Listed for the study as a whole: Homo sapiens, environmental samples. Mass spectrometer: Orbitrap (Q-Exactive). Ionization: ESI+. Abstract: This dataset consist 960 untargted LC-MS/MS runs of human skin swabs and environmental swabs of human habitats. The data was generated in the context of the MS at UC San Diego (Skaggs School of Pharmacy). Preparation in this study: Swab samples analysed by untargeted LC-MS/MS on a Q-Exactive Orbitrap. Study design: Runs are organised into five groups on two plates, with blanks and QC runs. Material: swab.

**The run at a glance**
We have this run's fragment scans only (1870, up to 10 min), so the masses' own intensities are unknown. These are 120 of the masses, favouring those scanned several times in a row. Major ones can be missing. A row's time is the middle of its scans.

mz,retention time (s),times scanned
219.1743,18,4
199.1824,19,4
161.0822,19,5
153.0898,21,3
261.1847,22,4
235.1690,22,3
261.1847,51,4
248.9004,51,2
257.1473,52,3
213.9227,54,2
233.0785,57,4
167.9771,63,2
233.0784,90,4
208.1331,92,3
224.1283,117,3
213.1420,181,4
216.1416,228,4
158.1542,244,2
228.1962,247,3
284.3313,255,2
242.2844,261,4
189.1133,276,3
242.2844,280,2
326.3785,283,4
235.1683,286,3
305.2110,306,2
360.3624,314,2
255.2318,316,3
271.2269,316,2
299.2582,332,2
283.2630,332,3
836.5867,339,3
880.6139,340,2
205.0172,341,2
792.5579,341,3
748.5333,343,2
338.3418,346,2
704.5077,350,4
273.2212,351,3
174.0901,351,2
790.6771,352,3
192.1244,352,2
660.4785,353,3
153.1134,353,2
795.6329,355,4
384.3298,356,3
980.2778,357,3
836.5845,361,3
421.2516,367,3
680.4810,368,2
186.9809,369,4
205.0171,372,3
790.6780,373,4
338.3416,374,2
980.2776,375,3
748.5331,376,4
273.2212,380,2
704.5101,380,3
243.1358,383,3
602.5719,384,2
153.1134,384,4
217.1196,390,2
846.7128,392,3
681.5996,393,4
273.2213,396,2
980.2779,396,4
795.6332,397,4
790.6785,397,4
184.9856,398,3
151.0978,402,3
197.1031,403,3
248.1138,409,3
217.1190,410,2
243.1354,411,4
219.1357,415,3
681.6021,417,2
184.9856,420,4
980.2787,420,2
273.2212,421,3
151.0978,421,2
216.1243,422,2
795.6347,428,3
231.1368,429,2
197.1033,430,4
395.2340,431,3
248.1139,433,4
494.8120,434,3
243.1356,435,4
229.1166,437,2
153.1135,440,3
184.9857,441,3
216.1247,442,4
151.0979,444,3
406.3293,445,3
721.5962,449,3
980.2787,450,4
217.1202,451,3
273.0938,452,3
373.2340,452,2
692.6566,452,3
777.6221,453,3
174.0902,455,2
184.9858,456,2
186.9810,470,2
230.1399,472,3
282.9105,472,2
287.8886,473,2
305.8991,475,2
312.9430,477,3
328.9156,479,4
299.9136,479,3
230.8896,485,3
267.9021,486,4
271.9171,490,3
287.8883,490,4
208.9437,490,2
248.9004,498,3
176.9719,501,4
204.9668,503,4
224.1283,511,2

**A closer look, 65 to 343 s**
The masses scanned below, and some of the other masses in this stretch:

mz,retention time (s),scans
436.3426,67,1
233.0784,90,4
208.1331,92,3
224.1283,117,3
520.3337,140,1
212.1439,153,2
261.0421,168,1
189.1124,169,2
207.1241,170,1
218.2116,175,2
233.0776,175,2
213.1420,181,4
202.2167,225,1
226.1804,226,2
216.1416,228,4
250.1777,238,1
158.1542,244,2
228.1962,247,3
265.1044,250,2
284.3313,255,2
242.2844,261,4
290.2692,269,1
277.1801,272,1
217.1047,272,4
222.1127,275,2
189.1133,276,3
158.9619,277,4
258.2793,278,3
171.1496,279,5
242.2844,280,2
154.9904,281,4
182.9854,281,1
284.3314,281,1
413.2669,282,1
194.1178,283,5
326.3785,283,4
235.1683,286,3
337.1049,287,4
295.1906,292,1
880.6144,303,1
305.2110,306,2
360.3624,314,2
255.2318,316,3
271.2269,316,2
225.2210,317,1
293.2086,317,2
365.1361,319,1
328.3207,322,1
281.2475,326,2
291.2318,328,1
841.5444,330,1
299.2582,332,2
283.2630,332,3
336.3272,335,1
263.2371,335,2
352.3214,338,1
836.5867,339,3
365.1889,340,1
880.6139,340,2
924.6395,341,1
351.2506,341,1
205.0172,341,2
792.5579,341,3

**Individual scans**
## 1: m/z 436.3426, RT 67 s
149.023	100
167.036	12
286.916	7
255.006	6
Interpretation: Ion formula C26H46NO4+; adduct and structure open. (p = 0.94). Class: Benzene and substituted derivatives.
Annotated peaks: m/z 149.023 C8H5O3+
Ranked candidates for C26H42O4 [M+NH4]+: Dinonyl phthalate, CCCCCCCCCOC(=O)c1ccccc1C(=O)OCCCCCCCCC 26%; 2-octadecoxycarbonylbenzoic acid, CCCCCCCCCCCCCCCCCCOC(=O)c1ccccc1C(=O)O 7%; 2-(16-methylheptadecan-7-yloxycarbonyl)benzoic acid, CCCCCCC(CCCCCCCCC(C)C)OC(=O)c1ccccc1C(=O)O 5%; Octyl decyl phthalate, CCCCCCCCCCOC(=O)c1ccccc1C(=O)OCCCCCCCC 4%; 2-(11-methylheptadecoxycarbonyl)benzoic acid, CCCCCCC(C)CCCCCCCCCCOC(=O)c1ccccc1C(=O)O 4%; something else 54%

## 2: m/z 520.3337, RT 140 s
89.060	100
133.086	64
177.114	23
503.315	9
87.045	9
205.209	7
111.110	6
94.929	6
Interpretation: Ion formula C22H50NO12+; adduct and structure open. (p = 0.98).
Annotated peaks: m/z 87.045 C4H7O2+; m/z 89.060 C4H9O2+; m/z 133.086 C6H13O3+; m/z 177.114 C11H15NO+•

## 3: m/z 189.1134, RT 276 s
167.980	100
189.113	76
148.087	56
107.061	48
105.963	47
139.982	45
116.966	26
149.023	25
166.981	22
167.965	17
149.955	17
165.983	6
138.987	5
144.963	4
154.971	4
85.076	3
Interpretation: Tentative composition C10H13N4+. Possibly formed in the source. Much of the strong signal is not assigned to this ion.

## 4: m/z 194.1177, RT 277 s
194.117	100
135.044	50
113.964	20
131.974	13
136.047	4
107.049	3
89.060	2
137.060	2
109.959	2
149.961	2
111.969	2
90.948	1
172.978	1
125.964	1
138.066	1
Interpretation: Tentative composition C11H16NO2+. (p = 0.85).
Annotated peaks: m/z 107.049 C7H7O+; m/z 135.044 C8H7O2+; m/z 137.060 C8H9O2+; m/z 194.117 C11H16NO2+ (precursor)
Ranked candidates for C11H16NO2 [M]+: (4-carboxyphenyl)methyl-trimethylazanium, C[N+](C)(C)Cc1ccc(C(=O)O)cc1 12%; something else 88%

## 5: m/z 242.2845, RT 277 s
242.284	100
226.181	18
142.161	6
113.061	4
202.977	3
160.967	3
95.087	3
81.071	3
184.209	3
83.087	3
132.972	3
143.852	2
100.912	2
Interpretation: Ion formula C16H36N+; adduct and structure open. A better scan would help confirm this.

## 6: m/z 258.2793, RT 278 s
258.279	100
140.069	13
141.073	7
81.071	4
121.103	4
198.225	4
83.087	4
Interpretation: Tentative composition C16H36NO+. A better scan would help confirm this.

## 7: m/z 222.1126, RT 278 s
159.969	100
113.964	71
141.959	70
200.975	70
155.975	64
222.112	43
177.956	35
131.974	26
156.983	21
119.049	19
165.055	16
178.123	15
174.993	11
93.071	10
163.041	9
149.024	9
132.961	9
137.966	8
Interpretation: Ion formula C12H16NO3+; adduct and structure open. A better scan would help confirm this. Much of the strong signal is not assigned to this ion.

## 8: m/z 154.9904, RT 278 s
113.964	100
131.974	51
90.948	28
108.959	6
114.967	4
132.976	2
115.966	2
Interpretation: Likely inorganic or metal-containing ion. (p = 0.80)

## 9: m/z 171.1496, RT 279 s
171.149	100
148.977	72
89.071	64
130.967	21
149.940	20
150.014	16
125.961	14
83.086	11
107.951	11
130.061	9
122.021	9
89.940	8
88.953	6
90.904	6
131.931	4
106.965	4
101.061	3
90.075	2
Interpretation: Ion formula C9H19N2O+; adduct and structure open. A better scan would help confirm this.

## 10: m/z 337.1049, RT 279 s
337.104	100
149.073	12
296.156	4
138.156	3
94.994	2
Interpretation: Ion formula C18H18NaO5+; adduct and structure open. Another ion of the same compound would help confirm this.

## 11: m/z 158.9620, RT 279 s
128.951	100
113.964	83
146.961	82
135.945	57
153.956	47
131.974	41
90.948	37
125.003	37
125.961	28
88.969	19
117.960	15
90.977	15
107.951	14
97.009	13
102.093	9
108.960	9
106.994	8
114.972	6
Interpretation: Likely salt cluster ion. (p = 0.80)

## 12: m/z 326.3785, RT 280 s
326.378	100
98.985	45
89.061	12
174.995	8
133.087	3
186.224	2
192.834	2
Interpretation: Tentative composition C22H48N+. A better scan would help confirm this.

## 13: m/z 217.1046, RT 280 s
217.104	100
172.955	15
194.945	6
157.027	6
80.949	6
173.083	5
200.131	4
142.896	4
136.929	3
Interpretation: Likely inorganic or metal-containing ion. (p = 0.80)

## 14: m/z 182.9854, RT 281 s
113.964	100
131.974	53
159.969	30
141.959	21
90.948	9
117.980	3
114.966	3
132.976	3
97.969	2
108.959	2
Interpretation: Likely inorganic or metal-containing ion. (p = 0.80)

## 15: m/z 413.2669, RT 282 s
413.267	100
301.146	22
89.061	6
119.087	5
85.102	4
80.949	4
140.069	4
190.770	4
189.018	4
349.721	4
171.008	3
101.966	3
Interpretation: Ion formula C24H38NaO4+; adduct and structure open.

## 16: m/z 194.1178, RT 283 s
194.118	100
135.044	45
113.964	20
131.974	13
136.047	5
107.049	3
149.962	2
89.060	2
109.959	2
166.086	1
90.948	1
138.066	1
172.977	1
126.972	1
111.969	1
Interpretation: Tentative composition C11H16NO2+. (p = 0.85).
Annotated peaks: m/z 107.049 C7H7O+; m/z 135.044 C8H7O2+; m/z 194.118 C11H16NO2+ (precursor)
Ranked candidates for C11H16NO2 [M]+: (4-carboxyphenyl)methyl-trimethylazanium, C[N+](C)(C)Cc1ccc(C(=O)O)cc1 12%; something else 88%

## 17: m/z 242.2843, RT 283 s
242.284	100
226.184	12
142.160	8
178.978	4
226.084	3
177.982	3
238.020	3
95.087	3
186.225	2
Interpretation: Tentative composition C16H36N+. A better scan would help confirm this.

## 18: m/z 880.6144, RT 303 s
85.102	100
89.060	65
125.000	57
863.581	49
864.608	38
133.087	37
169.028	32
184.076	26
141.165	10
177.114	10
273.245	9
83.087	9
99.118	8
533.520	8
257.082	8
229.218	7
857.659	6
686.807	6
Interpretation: Small ions: 141.165 C10H21+, 89.060 C4H9O2+, 85.102 C6H13+.

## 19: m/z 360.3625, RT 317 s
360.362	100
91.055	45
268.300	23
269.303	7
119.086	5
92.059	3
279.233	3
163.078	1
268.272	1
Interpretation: [M]+ of C25H46N: Cetalkonium, CCCCCCCCCCCCCCCC[N+](C)(C)Cc1ccccc1, or an isomer much like it. (p = 0.94). Class: Benzene and substituted derivatives.
Annotated peaks: m/z 91.055 C7H7+; m/z 119.086 C9H11+; m/z 268.300 C18H38N+; m/z 360.362 C25H46N+ (precursor)
Ranked candidates for C25H46N [M]+: Cetalkonium, CCCCCCCCCCCCCCCC[N+](C)(C)Cc1ccccc1 47%; something else 53%

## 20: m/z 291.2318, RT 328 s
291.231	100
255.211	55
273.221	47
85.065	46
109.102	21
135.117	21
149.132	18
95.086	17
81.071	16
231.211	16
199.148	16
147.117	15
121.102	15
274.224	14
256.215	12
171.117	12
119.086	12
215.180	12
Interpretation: C19H31O2+; most likely C19H30O2 as [M+H]+. No structure assigned. (p = 0.91).
Annotated peaks: m/z 81.071 C6H9+; m/z 85.065 C5H9O+; m/z 95.086 C7H11+; m/z 109.102 C8H13+; m/z 119.086 C9H11+; m/z 121.102 C9H13+; m/z 135.117 C10H15+; m/z 147.117 C11H15+; m/z 149.132 C11H17+; m/z 215.180 C16H23+; m/z 231.211 C17H27+; m/z 255.211 C19H27+; m/z 273.221 C19H29O+; m/z 291.231 C19H31O2+ (precursor)
Ranked candidates for C19H30O2 [M+H]+: CC12CC(=O)CC1CCC1C2CCC2(C)C1CCC2(C)O 8%; androst-5-en-3beta,17beta-diol, CC12CCC(O)CC1=CCC1C2CCC2(C)C(O)CCC12 8%; something else 84%

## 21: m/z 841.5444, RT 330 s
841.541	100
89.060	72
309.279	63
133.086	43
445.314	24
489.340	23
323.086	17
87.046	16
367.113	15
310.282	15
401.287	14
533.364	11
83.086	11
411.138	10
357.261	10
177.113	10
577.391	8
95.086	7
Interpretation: Small ions: 133.086 C6H13O3+, 95.086 C7H11+, 89.060 C4H9O2+, 83.086 C6H11+.

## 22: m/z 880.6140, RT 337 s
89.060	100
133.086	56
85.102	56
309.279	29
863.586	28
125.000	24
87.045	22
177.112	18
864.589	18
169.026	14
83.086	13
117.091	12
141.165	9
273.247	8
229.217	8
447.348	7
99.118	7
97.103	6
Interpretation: Small ions: 133.086 C6H13O3+, 117.091 C6H13O2+, 89.060 C4H9O2+, 87.045 C4H7O2+, 85.102 C6H13+, 83.086 C6H11+.

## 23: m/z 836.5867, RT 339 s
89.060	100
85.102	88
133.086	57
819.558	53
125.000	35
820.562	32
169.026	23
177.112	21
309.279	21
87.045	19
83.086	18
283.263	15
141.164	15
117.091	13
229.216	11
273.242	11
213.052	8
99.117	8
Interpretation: Small ions: 141.164 C10H21+, 133.086 C6H13O3+, 117.091 C6H13O2+, 99.117 C7H15+, 89.060 C4H9O2+, 87.045 C4H7O2+, 85.102 C6H13+, 83.086 C6H11+.

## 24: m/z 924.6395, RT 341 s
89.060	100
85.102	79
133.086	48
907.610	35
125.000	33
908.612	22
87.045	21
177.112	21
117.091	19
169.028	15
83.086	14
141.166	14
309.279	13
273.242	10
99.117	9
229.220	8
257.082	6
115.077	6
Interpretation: Tentative composition C44H95NO16P+. (p = 0.85). Class: Organic phosphoric acids and derivatives.
Annotated peaks: m/z 83.086 C6H11+; m/z 85.102 C6H13+; m/z 87.045 C4H7O2+; m/z 89.060 C4H9O2+; m/z 99.117 C7H15+; m/z 117.091 C6H13O2+; m/z 125.000 C2H6O4P+; m/z 133.086 C6H13O3+; m/z 177.112 C8H17O4+; m/z 257.082 C15H13O4+; m/z 273.242 C16H33O3+; m/z 309.279 C20H37O2+; m/z 907.610 C44H92O16P+; m/z 908.612 C43H91NO16P+

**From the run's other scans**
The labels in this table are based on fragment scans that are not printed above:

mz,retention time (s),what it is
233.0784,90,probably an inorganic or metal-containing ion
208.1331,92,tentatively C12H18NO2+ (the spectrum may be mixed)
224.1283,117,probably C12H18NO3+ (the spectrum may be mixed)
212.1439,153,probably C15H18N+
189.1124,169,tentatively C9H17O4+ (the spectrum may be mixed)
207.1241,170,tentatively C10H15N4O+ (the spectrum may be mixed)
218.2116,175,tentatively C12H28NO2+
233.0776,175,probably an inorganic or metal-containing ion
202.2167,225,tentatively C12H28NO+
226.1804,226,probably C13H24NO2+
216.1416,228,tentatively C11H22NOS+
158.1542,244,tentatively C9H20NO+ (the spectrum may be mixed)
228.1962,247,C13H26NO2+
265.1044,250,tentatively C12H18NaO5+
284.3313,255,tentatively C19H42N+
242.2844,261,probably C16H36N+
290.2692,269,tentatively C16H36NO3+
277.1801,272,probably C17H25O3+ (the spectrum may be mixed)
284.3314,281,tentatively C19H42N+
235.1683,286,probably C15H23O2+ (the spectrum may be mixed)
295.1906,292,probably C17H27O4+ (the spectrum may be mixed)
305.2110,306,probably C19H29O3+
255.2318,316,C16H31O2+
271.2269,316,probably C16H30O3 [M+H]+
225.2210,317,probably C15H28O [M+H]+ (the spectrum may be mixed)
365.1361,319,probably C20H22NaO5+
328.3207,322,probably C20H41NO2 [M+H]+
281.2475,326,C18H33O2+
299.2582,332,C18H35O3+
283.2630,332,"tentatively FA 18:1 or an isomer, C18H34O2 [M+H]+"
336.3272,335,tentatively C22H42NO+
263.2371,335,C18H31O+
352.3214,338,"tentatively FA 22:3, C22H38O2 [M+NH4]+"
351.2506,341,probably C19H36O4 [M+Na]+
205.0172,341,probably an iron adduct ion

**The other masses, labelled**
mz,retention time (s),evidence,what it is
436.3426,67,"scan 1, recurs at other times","C26H46NO4+ (perhaps background, or a peak's tail)"
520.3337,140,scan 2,C22H50NO12+
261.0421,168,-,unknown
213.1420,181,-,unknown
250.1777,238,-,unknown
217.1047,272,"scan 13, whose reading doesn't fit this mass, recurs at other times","unknown (perhaps background, or a peak's tail)"
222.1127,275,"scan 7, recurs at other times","probably C12H16NO3+ (the spectrum may be mixed) (perhaps background, or a peak's tail)"
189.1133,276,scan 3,tentatively C10H13N4+ (the spectrum may be mixed)
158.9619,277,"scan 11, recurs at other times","probably a salt cluster ion (perhaps background, or a peak's tail)"
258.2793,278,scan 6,tentatively C16H36NO+
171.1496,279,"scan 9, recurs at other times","probably C9H19N2O+ (perhaps background, or a peak's tail)"
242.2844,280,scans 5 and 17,probably C16H36N+
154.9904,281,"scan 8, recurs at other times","probably an inorganic or metal-containing ion (perhaps background, or a peak's tail)"
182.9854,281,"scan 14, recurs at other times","probably an inorganic or metal-containing ion (perhaps background, or a peak's tail)"
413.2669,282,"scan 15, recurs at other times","probably C24H38NaO4+ (perhaps background, or a peak's tail)"
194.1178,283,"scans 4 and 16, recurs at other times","tentatively C11H16NO2+ (perhaps background, or a peak's tail)"
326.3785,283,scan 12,tentatively C22H48N+
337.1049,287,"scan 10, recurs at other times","probably C18H18NaO5+ (perhaps background, or a peak's tail)"
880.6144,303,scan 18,unknown
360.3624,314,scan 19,"Cetalkonium or an isomer, C25H46N [M]+, usually a lab contaminant"
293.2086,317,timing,probably [M+Na]+ of the molecule that gives 271.2269 (C16H30O3)
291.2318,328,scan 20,probably C19H30O2 [M+H]+
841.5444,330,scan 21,unknown
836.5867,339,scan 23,unknown
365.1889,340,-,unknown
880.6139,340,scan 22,unknown
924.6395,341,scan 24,tentatively C44H95NO16P+
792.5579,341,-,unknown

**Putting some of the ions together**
- At 316 s, 2 masses probably come from one molecule, C16H30O3: 271.2269 [M+H]+ and 293.2086 [M+Na]+.